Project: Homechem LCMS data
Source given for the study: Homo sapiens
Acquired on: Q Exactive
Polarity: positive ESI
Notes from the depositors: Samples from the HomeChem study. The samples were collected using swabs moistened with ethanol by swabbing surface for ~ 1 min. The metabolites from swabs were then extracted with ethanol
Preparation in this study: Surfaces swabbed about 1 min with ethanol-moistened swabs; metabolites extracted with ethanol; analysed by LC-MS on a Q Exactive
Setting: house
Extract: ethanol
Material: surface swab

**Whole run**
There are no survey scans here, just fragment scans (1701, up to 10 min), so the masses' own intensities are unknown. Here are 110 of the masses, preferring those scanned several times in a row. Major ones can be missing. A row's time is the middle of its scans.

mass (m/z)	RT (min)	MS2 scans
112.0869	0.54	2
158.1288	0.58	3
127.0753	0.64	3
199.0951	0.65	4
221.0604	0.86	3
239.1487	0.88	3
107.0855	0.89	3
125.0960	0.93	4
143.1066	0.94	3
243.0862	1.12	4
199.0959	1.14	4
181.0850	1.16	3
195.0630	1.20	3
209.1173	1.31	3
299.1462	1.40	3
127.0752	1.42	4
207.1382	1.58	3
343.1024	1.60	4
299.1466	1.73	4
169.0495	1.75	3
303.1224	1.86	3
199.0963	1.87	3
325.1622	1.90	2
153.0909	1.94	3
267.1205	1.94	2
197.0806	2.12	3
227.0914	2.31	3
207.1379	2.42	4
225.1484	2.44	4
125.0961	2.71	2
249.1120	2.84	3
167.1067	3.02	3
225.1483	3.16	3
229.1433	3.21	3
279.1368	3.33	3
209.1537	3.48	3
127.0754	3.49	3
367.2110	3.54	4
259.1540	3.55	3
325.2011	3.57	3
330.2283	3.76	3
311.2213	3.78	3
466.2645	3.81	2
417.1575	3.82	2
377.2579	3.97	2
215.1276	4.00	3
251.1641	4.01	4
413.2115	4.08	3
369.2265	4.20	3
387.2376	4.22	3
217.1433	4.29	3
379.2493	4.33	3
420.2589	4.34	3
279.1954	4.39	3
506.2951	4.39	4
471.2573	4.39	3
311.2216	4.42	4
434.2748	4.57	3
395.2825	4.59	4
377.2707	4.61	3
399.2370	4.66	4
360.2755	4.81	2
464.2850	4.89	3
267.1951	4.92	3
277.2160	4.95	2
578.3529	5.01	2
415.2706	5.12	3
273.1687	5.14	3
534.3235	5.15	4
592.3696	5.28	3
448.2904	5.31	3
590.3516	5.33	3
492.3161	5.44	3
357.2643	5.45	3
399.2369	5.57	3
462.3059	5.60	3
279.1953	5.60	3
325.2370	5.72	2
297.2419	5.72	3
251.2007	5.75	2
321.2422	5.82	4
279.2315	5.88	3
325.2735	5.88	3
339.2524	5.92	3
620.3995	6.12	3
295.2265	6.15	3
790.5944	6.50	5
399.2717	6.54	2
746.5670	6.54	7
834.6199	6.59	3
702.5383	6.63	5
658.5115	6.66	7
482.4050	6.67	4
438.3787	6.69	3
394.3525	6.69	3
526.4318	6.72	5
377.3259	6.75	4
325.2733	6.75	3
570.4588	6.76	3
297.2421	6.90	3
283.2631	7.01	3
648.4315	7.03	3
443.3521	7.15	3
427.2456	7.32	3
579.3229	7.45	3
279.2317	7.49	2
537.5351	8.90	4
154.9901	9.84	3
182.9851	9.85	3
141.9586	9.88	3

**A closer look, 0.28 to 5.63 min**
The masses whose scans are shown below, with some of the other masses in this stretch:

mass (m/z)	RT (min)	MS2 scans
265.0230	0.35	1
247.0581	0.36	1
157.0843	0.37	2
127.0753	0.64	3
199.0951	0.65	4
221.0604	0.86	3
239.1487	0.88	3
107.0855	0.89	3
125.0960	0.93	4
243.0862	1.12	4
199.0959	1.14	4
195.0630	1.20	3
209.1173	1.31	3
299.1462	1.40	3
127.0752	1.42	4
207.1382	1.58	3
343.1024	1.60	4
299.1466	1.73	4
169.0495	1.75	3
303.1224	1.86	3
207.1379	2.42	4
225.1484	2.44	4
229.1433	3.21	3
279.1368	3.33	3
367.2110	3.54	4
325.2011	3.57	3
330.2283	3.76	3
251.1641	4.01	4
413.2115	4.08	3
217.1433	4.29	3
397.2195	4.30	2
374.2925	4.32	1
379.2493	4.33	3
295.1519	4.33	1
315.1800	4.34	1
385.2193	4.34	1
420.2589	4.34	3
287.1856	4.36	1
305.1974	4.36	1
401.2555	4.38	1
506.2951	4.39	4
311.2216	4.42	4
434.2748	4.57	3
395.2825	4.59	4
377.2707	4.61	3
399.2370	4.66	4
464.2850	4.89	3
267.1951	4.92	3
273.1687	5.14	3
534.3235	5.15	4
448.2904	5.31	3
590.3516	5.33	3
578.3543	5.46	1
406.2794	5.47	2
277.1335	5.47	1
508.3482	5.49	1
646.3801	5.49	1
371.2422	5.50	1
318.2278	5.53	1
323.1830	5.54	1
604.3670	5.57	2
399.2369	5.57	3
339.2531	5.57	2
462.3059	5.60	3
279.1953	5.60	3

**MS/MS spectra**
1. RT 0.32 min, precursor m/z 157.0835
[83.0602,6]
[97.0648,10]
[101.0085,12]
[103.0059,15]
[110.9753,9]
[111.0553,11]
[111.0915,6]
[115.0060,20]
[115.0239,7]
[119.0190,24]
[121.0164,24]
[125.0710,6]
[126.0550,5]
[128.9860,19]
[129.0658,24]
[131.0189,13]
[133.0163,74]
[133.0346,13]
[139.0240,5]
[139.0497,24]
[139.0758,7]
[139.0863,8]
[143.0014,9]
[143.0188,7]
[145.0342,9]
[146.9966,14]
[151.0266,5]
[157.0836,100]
Fragments with one fitting formula: 129.0658 C5H9N2O2+, 126.0550 C6H8NO2+, 125.0710 C6H9N2O+, 111.0915 C6H11N2+, 111.0553 C5H7N2O+, 83.0602 C4H7N2+.

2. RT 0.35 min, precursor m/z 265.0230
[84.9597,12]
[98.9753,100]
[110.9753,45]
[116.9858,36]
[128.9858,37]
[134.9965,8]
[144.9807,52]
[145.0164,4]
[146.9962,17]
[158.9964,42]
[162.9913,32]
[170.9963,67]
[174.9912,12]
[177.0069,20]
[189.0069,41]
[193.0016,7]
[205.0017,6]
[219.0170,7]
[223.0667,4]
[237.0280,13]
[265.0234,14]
Probably not a sample metabolite as such: calcium adduct ion, CaC7H13O8+.

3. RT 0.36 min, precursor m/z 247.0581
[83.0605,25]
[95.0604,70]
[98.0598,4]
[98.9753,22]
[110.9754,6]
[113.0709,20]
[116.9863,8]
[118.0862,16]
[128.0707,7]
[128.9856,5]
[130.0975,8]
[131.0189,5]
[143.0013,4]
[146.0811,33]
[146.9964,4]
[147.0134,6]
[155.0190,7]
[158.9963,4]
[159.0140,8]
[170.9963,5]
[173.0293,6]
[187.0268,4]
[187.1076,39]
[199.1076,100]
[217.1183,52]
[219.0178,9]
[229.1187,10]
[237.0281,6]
Fragments with one fitting formula: 130.0975 C5H12N3O+, 128.0707 C6H10NO2+, 118.0862 C5H12NO2+, 113.0709 C5H9N2O+, 95.0604 C5H7N2+, 83.0605 C4H7N2+.

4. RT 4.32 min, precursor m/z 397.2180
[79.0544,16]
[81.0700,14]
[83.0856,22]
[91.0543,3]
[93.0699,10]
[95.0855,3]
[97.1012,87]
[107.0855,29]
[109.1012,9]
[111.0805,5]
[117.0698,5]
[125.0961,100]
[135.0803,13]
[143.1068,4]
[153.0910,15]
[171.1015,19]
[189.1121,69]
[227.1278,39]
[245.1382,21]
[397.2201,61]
Ion formula probably C19H34NaO7+. Another ion of the same compound would help confirm this.
Peaks: m/z 397.2201 C19H34NaO7+ (precursor) | m/z 245.1382 C12H21O5+ | m/z 227.1278 C12H19O4+ | m/z 189.1121 C9H17O4+ | m/z 171.1015 C9H15O3+ | m/z 153.0910 C9H13O2+ | m/z 143.1068 C8H15O2+ | m/z 117.0698 C9H9+ | m/z 111.0805 C7H11O+ | m/z 109.1012 C8H13+ | m/z 107.0855 C8H11+ | m/z 97.1012 C7H13+ | m/z 93.0699 C7H9+ | m/z 83.0856 C6H11+ | m/z 81.0700 C6H9+ | m/z 79.0544 C6H7+

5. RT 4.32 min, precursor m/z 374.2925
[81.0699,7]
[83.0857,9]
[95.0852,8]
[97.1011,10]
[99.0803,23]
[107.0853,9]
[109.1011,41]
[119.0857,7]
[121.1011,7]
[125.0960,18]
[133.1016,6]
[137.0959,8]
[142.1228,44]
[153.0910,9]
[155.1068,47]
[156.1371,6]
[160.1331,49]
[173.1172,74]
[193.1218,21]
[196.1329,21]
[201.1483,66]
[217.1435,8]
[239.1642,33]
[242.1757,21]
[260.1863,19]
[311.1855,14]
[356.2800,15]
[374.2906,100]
Ion formula probably C20H40NO5+.
Peaks: m/z 374.2906 C20H40NO5+ (precursor) | m/z 356.2800 C20H38NO4+ (loss of H2O) | m/z 260.1863 C13H26NO4+ | m/z 242.1757 C13H24NO3+ | m/z 217.1435 C11H21O4+ | m/z 201.1483 C11H21O3+ | m/z 196.1329 C11H18NO2+ | m/z 193.1218 C12H17O2+ | m/z 173.1172 C9H17O3+ | m/z 160.1331 C8H18NO2+ | m/z 155.1068 C9H15O2+ | m/z 153.0910 C9H13O2+ | m/z 142.1228 C8H16NO+ | m/z 137.0959 C9H13O+ | m/z 119.0857 C9H11+ | m/z 109.1011 C8H13+ | m/z 107.0853 C8H11+ | m/z 99.0803 C6H11O+ | m/z 97.1011 C7H13+ | m/z 95.0852 C7H11+ | m/z 83.0857 C6H11+ | m/z 81.0699 C6H9+

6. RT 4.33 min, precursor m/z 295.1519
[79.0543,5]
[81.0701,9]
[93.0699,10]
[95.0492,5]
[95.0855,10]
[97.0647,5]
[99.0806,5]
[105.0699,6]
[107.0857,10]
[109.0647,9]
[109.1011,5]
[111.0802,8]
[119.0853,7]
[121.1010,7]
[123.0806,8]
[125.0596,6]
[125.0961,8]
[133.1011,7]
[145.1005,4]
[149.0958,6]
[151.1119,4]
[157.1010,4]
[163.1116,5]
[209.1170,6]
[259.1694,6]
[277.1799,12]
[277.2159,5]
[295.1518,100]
The ion is C14H24NaO5+. Another ion of the same compound would help confirm this.
Peaks: m/z 295.1518 C14H24NaO5+ (precursor) | m/z 209.1170 C12H17O3+ | m/z 163.1116 C11H15O+ | m/z 157.1010 C12H13+ | m/z 151.1119 C10H15O+ | m/z 149.0958 C10H13O+ | m/z 145.1005 C11H13+ | m/z 125.0596 C7H9O2+ | m/z 119.0853 C9H11+ | m/z 111.0802 C7H11O+ | m/z 109.1011 C8H13+ | m/z 109.0647 C7H9O+ | m/z 107.0857 C8H11+ | m/z 105.0699 C8H9+ | m/z 99.0806 C6H11O+ | m/z 97.0647 C6H9O+ | m/z 95.0855 C7H11+ | m/z 95.0492 C6H7O+ | m/z 93.0699 C7H9+ | m/z 81.0701 C6H9+ | m/z 79.0543 C6H7+

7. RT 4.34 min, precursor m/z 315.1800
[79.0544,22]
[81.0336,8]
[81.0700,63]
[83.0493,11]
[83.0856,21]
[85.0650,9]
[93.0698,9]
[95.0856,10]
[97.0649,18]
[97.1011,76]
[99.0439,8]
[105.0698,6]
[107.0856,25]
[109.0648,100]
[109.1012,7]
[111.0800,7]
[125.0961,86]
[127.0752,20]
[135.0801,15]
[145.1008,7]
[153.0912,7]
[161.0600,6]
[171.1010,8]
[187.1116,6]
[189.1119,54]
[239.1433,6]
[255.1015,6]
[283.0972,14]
C16H27O6+; most likely C16H26O6 as [M+H]+. No structure assigned.
Peaks: m/z 189.1119 C9H17O4+ | m/z 187.1116 C13H15O+ | m/z 171.1010 C9H15O3+ | m/z 161.0600 C10H9O2+ | m/z 153.0912 C9H13O2+ | m/z 145.1008 C11H13+ | m/z 127.0752 C7H11O2+ | m/z 111.0800 C7H11O+ | m/z 109.1012 C8H13+ | m/z 109.0648 C7H9O+ | m/z 107.0856 C8H11+ | m/z 105.0698 C8H9+ | m/z 99.0439 C5H7O2+ | m/z 97.1011 C7H13+ | m/z 97.0649 C6H9O+ | m/z 95.0856 C7H11+ | m/z 93.0698 C7H9+ | m/z 85.0650 C5H9O+ | m/z 83.0856 C6H11+ | m/z 83.0493 C5H7O+ | m/z 81.0700 C6H9+ | m/z 81.0336 C5H5O+ | m/z 79.0544 C6H7+

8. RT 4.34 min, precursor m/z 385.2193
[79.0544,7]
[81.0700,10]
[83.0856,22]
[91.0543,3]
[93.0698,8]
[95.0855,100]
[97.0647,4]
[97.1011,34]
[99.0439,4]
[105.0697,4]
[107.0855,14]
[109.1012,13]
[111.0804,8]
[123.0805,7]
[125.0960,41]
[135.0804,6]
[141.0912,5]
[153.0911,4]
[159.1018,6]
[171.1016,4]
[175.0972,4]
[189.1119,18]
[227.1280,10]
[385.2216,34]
Tentative formulas, best first: C18H34NaO7+ 0.20. Fragments with one fitting formula: 159.1018 C8H15O3+, 111.0804 C7H11O+, 109.1012 C8H13+, 107.0855 C8H11+, 97.1011 C7H13+, 95.0855 C7H11+, 93.0698 C7H9+, 83.0856 C6H11+, 81.0700 C6H9+, 79.0544 C6H7+.

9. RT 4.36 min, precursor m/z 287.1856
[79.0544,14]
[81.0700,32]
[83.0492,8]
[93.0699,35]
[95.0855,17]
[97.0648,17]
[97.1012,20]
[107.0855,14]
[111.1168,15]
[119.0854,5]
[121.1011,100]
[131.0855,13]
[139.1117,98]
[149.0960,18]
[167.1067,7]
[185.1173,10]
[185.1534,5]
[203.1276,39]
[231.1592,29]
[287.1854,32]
C15H27O5+; most likely C15H26O5 as [M+H]+. No structure assigned.
Peaks: m/z 287.1854 C15H27O5+ (precursor) | m/z 231.1592 C12H23O4+ (loss of C3H4O) | m/z 203.1276 C10H19O4+ (loss of C5H8O) | m/z 185.1534 C11H21O2+ | m/z 185.1173 C10H17O3+ | m/z 167.1067 C10H15O2+ | m/z 149.0960 C10H13O+ | m/z 139.1117 C9H15O+ | m/z 131.0855 C10H11+ | m/z 119.0854 C9H11+ | m/z 111.1168 C8H15+ | m/z 107.0855 C8H11+ | m/z 97.1012 C7H13+ | m/z 97.0648 C6H9O+ | m/z 95.0855 C7H11+ | m/z 93.0699 C7H9+ | m/z 83.0492 C5H7O+ | m/z 81.0700 C6H9+ | m/z 79.0544 C6H7+

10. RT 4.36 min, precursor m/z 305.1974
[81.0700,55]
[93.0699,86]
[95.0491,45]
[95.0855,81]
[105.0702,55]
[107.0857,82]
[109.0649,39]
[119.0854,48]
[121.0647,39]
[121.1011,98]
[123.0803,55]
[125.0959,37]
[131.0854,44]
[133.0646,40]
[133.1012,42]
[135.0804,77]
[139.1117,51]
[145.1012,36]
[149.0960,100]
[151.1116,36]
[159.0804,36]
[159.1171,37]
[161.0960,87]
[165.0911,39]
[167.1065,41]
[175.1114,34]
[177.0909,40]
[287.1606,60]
Ion formula probably C15H29O6+. Another ion of the same compound would help confirm this.
Peaks: m/z 175.1114 C12H15O+ | m/z 167.1065 C10H15O2+ | m/z 165.0911 C10H13O2+ | m/z 161.0960 C11H13O+ | m/z 159.1171 C12H15+ | m/z 159.0804 C11H11O+ | m/z 151.1116 C10H15O+ | m/z 149.0960 C10H13O+ | m/z 145.1012 C11H13+ | m/z 139.1117 C9H15O+ | m/z 133.0646 C9H9O+ | m/z 131.0854 C10H11+ | m/z 121.0647 C8H9O+ | m/z 119.0854 C9H11+ | m/z 109.0649 C7H9O+ | m/z 107.0857 C8H11+ | m/z 105.0702 C8H9+ | m/z 95.0855 C7H11+ | m/z 95.0491 C6H7O+ | m/z 93.0699 C7H9+ | m/z 81.0700 C6H9+

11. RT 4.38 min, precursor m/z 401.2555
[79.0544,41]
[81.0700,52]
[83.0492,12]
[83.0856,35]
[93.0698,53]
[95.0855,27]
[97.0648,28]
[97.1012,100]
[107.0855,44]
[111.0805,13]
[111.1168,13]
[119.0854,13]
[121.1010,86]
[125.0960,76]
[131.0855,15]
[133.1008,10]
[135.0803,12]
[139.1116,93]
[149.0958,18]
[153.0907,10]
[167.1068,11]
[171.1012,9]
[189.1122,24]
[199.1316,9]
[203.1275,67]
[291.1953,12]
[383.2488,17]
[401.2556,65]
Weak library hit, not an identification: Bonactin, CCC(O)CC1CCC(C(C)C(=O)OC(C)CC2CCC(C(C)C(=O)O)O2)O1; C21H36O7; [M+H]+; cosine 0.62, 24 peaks. Tentative formulas, best first: C20H38N2O4P+ 0.14. Fragments with one fitting formula: 131.0855 C10H11+, 119.0854 C9H11+, 111.1168 C8H15+, 111.0805 C7H11O+, 107.0855 C8H11+, 97.1012 C7H13+, 97.0648 C6H9O+, 95.0855 C7H11+, 93.0698 C7H9+, 83.0856 C6H11+, 83.0492 C5H7O+, 81.0700 C6H9+, 79.0544 C6H7+.

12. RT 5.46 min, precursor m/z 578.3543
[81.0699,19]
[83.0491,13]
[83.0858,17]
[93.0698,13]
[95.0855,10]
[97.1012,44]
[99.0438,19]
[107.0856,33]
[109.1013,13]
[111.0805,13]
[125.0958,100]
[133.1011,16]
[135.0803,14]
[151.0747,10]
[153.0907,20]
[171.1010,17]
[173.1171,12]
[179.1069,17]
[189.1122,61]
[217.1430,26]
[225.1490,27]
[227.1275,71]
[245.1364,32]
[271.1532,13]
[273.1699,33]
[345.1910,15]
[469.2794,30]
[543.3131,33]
Ion formula probably C28H52NO11+.
Peaks: m/z 469.2794 C25H41O8+ | m/z 345.1910 C17H29O7+ | m/z 273.1699 C14H25O5+ | m/z 271.1532 C14H23O5+ | m/z 227.1275 C12H19O4+ | m/z 225.1490 C13H21O3+ | m/z 217.1430 C11H21O4+ | m/z 189.1122 C9H17O4+ | m/z 179.1069 C11H15O2+ | m/z 173.1171 C9H17O3+ | m/z 171.1010 C9H15O3+ | m/z 153.0907 C9H13O2+ | m/z 151.0747 C9H11O2+ | m/z 111.0805 C7H11O+ | m/z 109.1013 C8H13+ | m/z 107.0856 C8H11+ | m/z 99.0438 C5H7O2+ | m/z 97.1012 C7H13+ | m/z 95.0855 C7H11+ | m/z 93.0698 C7H9+ | m/z 83.0858 C6H11+ | m/z 83.0491 C5H7O+ | m/z 81.0699 C6H9+

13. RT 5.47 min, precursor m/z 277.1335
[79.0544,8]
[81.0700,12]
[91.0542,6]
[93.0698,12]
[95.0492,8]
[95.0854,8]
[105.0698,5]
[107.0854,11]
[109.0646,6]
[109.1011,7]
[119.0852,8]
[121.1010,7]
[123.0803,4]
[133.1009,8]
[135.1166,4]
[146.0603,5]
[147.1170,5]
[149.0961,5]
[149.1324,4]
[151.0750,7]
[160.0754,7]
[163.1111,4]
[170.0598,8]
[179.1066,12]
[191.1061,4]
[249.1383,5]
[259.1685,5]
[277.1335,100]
Mass differences fit CO to 249.1383. Fragments with one fitting formula: 149.1324 C11H17+, 149.0961 C10H13O+, 147.1170 C11H15+, 135.1166 C10H15+, 119.0852 C9H11+, 109.1011 C8H13+, 107.0854 C8H11+, 105.0698 C8H9+, 95.0854 C7H11+, 95.0492 C6H7O+, 93.0698 C7H9+, 91.0542 C7H7+, 81.0700 C6H9+, 79.0544 C6H7+.

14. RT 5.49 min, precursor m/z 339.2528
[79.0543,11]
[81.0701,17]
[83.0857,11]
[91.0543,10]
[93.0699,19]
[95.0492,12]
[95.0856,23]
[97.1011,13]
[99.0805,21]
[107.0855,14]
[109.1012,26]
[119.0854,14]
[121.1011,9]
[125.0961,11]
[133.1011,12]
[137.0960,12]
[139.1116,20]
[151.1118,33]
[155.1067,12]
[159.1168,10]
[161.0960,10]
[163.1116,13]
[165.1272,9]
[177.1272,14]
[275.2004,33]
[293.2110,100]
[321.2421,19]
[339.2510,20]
A weak lead: FA 18:3;O2 ethyl ester, C20H34O4, [M+H]+.
Peaks: m/z 339.2510 C20H35O4+ (precursor) | m/z 321.2421 C20H33O3+ (loss of H2O) | m/z 293.2110 C18H29O3+ (loss of C2H6O) | m/z 275.2004 C18H27O2+ | m/z 177.1272 C12H17O+ | m/z 165.1272 C11H17O+ | m/z 163.1116 C11H15O+ | m/z 161.0960 C11H13O+ | m/z 159.1168 C12H15+ | m/z 155.1067 C9H15O2+ | m/z 151.1118 C10H15O+ | m/z 139.1116 C9H15O+ | m/z 137.0960 C9H13O+ | m/z 119.0854 C9H11+ | m/z 109.1012 C8H13+ | m/z 107.0855 C8H11+ | m/z 99.0805 C6H11O+ | m/z 97.1011 C7H13+ | m/z 95.0856 C7H11+ | m/z 95.0492 C6H7O+ | m/z 93.0699 C7H9+ | m/z 91.0543 C7H7+ | m/z 83.0857 C6H11+ | m/z 81.0701 C6H9+ | m/z 79.0543 C6H7+

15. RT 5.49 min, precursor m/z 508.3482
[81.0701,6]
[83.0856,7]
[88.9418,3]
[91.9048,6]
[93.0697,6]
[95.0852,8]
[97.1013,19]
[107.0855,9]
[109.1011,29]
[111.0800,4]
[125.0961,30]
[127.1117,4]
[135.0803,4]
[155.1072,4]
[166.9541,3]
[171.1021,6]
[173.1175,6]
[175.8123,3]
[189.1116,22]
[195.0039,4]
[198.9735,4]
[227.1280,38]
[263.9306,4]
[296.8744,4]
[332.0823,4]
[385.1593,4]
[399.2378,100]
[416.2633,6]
Ion formula probably C25H50NO9+.
Peaks: m/z 227.1280 C12H19O4+ | m/z 189.1116 C9H17O4+ | m/z 173.1175 C9H17O3+ | m/z 171.1021 C9H15O3+ | m/z 155.1072 C9H15O2+ | m/z 127.1117 C8H15O+ | m/z 109.1011 C8H13+ | m/z 107.0855 C8H11+ | m/z 97.1013 C7H13+ | m/z 95.0852 C7H11+ | m/z 93.0697 C7H9+ | m/z 83.0856 C6H11+ | m/z 81.0701 C6H9+

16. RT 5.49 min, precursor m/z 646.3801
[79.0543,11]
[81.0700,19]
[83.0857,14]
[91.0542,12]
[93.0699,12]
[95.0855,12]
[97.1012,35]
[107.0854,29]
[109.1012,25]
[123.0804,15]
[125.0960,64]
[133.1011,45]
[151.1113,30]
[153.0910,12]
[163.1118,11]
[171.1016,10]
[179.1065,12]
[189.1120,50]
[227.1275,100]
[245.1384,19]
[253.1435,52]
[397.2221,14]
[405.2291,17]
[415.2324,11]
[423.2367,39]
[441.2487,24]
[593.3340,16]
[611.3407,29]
Ion formula probably C32H56NO12+. Another ion of the same compound would help confirm this.
Peaks: m/z 611.3407 C32H51O11+ (loss of H2O + NH3) | m/z 593.3340 C32H49O10+ (loss of 2 H2O + NH3) | m/z 441.2487 C23H37O8+ | m/z 423.2367 C23H35O7+ | m/z 415.2324 C21H35O8+ | m/z 397.2221 C21H33O7+ | m/z 253.1435 C14H21O4+ | m/z 245.1384 C12H21O5+ | m/z 227.1275 C12H19O4+ | m/z 189.1120 C9H17O4+ | m/z 179.1065 C11H15O2+ | m/z 171.1016 C9H15O3+ | m/z 163.1118 C11H15O+ | m/z 153.0910 C9H13O2+ | m/z 151.1113 C10H15O+ | m/z 109.1012 C8H13+ | m/z 107.0854 C8H11+ | m/z 97.1012 C7H13+ | m/z 95.0855 C7H11+ | m/z 93.0699 C7H9+ | m/z 91.0542 C7H7+ | m/z 83.0857 C6H11+ | m/z 81.0700 C6H9+ | m/z 79.0543 C6H7+

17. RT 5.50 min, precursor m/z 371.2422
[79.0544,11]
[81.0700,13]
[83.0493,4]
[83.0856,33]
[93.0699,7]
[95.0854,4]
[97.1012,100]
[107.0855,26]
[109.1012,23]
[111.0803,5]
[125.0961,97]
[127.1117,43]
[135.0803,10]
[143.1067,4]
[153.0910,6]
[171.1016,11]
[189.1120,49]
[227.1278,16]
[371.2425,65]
C20H35O6+; most likely C20H34O6 as [M+H]+. No structure assigned.
Peaks: m/z 371.2425 C20H35O6+ (precursor) | m/z 227.1278 C12H19O4+ | m/z 189.1120 C9H17O4+ | m/z 171.1016 C9H15O3+ | m/z 153.0910 C9H13O2+ | m/z 143.1067 C8H15O2+ | m/z 127.1117 C8H15O+ | m/z 111.0803 C7H11O+ | m/z 109.1012 C8H13+ | m/z 107.0855 C8H11+ | m/z 97.1012 C7H13+ | m/z 93.0699 C7H9+ | m/z 83.0856 C6H11+ | m/z 81.0700 C6H9+ | m/z 79.0544 C6H7+

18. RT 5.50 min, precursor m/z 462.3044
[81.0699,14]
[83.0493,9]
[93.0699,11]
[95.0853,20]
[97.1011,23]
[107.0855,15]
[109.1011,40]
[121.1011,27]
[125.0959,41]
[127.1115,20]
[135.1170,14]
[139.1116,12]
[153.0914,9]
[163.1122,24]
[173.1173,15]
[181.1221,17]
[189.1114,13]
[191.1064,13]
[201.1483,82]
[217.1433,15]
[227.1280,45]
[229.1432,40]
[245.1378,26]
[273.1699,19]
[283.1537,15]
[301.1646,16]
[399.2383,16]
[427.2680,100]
C23H44NO8+; most likely C23H40O8 as [M+NH4]+. No structure assigned.
Peaks: m/z 427.2680 C23H39O7+ (loss of H2O + NH3) | m/z 399.2383 C21H35O7+ | m/z 301.1646 C15H25O6+ | m/z 273.1699 C14H25O5+ | m/z 245.1378 C12H21O5+ | m/z 229.1432 C12H21O4+ | m/z 227.1280 C12H19O4+ | m/z 217.1433 C11H21O4+ | m/z 201.1483 C11H21O3+ | m/z 191.1064 C12H15O2+ | m/z 189.1114 C9H17O4+ | m/z 181.1221 C11H17O2+ | m/z 173.1173 C9H17O3+ | m/z 163.1122 C11H15O+ | m/z 153.0914 C9H13O2+ | m/z 139.1116 C9H15O+ | m/z 135.1170 C10H15+ | m/z 127.1115 C8H15O+ | m/z 109.1011 C8H13+ | m/z 107.0855 C8H11+ | m/z 97.1011 C7H13+ | m/z 95.0853 C7H11+ | m/z 93.0699 C7H9+ | m/z 83.0493 C5H7O+ | m/z 81.0699 C6H9+

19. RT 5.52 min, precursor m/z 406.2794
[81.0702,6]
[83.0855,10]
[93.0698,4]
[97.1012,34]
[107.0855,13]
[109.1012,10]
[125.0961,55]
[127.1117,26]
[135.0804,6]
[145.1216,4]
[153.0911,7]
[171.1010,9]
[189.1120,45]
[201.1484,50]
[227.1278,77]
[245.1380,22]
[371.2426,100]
Ion formula probably C20H40NO7+.
Peaks: m/z 371.2426 C20H35O6+ (loss of H2O + NH3) | m/z 245.1380 C12H21O5+ | m/z 201.1484 C11H21O3+ | m/z 189.1120 C9H17O4+ | m/z 171.1010 C9H15O3+ | m/z 153.0911 C9H13O2+ | m/z 127.1117 C8H15O+ | m/z 109.1012 C8H13+ | m/z 107.0855 C8H11+ | m/z 97.1012 C7H13+ | m/z 93.0698 C7H9+ | m/z 83.0855 C6H11+ | m/z 81.0702 C6H9+

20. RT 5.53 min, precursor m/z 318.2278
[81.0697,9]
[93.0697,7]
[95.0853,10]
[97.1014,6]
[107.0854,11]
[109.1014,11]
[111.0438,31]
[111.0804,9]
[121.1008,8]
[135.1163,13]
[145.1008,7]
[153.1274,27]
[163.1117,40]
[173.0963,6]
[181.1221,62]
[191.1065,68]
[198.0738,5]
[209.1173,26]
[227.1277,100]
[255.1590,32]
C16H32NO5+; most likely C16H28O5 as [M+NH4]+. No structure assigned. Some main peaks are unassigned, so the spectrum may be mixed.

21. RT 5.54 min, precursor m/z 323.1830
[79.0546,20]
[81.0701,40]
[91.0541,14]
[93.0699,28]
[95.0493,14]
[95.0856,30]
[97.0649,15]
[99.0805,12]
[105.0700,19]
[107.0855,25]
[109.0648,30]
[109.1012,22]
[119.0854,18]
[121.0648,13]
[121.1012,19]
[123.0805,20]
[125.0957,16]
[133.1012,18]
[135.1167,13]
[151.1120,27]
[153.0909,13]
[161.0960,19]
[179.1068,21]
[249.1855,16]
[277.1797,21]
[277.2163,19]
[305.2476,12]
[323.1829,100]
Elutes with scan 20, and the two masses fit one molecule, C16H28O5, as [M+NH4]+ there and [M+Na]+ here. The ion is then C16H28NaO5+.
Peaks: m/z 323.1829 C16H28NaO5+ (precursor) | m/z 249.1855 C16H25O2+ | m/z 179.1068 C11H15O2+ | m/z 161.0960 C11H13O+ | m/z 153.0909 C9H13O2+ | m/z 151.1120 C10H15O+ | m/z 135.1167 C10H15+ | m/z 121.0648 C8H9O+ | m/z 119.0854 C9H11+ | m/z 109.1012 C8H13+ | m/z 109.0648 C7H9O+ | m/z 107.0855 C8H11+ | m/z 105.0700 C8H9+ | m/z 99.0805 C6H11O+ | m/z 97.0649 C6H9O+ | m/z 95.0856 C7H11+ | m/z 95.0493 C6H7O+ | m/z 93.0699 C7H9+ | m/z 91.0541 C7H7+ | m/z 81.0701 C6H9+ | m/z 79.0546 C6H7+

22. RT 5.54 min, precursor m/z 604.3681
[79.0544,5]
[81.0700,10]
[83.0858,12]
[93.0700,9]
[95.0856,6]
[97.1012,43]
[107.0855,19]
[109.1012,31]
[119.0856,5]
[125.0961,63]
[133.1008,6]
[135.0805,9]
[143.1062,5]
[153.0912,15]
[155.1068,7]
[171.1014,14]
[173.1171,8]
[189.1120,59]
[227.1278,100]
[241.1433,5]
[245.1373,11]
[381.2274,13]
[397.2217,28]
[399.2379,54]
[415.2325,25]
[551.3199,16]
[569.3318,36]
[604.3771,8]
Ion formula probably C30H54NO11+.
Peaks: m/z 569.3318 C30H49O10+ (loss of H2O + NH3) | m/z 551.3199 C30H47O9+ (loss of 2 H2O + NH3) | m/z 415.2325 C21H35O8+ | m/z 399.2379 C21H35O7+ | m/z 397.2217 C21H33O7+ | m/z 381.2274 C21H33O6+ | m/z 245.1373 C12H21O5+ | m/z 241.1433 C13H21O4+ | m/z 227.1278 C12H19O4+ | m/z 189.1120 C9H17O4+ | m/z 173.1171 C9H17O3+ | m/z 171.1014 C9H15O3+ | m/z 155.1068 C9H15O2+ | m/z 153.0912 C9H13O2+ | m/z 143.1062 C8H15O2+ | m/z 119.0856 C9H11+ | m/z 109.1012 C8H13+ | m/z 107.0855 C8H11+ | m/z 97.1012 C7H13+ | m/z 95.0856 C7H11+ | m/z 93.0700 C7H9+ | m/z 83.0858 C6H11+ | m/z 81.0700 C6H9+ | m/z 79.0544 C6H7+

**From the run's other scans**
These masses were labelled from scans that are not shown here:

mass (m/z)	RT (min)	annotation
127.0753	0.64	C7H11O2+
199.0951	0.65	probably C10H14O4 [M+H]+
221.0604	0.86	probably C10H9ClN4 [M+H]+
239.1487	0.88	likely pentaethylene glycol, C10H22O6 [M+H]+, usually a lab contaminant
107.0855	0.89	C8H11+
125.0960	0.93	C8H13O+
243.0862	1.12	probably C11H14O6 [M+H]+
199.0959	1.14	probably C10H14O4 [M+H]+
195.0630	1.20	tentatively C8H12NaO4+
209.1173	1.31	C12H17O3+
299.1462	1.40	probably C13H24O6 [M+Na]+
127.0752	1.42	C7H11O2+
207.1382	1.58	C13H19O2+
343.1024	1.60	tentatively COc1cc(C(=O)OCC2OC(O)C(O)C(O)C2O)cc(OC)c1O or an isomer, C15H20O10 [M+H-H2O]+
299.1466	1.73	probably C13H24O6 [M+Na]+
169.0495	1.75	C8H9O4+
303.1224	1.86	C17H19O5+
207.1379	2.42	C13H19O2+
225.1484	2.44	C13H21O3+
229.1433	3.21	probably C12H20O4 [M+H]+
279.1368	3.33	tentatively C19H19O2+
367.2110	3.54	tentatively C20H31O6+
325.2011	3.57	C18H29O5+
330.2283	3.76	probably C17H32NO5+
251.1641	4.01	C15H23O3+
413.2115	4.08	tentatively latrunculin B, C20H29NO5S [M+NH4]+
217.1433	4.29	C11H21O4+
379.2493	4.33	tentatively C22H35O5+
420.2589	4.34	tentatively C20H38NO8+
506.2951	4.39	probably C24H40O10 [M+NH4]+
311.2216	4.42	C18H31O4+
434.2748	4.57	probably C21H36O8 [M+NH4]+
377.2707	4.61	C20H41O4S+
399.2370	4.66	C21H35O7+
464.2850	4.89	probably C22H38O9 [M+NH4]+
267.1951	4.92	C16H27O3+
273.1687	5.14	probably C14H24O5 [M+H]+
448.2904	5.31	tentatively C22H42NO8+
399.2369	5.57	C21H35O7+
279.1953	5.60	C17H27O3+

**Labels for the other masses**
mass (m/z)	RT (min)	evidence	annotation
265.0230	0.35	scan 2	probably a calcium adduct ion
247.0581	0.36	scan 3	unknown
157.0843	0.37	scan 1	unknown
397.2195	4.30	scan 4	tentatively C19H34NaO7+
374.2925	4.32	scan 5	tentatively C20H40NO5+
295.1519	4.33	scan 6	probably C14H24NaO5+
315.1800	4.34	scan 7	probably C16H26O6 [M+H]+
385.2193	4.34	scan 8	unknown
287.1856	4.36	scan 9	probably C15H26O5 [M+H]+
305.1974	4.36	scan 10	tentatively C15H29O6+
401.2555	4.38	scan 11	unknown
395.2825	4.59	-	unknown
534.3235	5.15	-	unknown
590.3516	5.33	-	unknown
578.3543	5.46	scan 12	tentatively C28H52NO11+
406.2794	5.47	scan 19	tentatively C20H40NO7+
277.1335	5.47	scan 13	unknown
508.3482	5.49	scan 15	tentatively C25H50NO9+
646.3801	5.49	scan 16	tentatively C32H56NO12+
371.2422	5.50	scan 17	probably C20H34O6 [M+H]+
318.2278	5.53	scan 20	probably C16H28O5 [M+NH4]+ (the spectrum may be mixed)
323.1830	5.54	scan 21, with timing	probably [M+Na]+ of the molecule that gives 318.2278 (C16H28O5)
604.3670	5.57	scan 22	tentatively C30H54NO11+
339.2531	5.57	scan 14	tentatively FA 18:3;O2 ethyl ester, C20H34O4 [M+H]+
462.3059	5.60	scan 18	probably C23H40O8 [M+NH4]+

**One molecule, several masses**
- At 5.53 min, 2 masses probably come from one molecule, C16H28O5: 318.2278 [M+NH4]+ and 323.1830 [M+Na]+.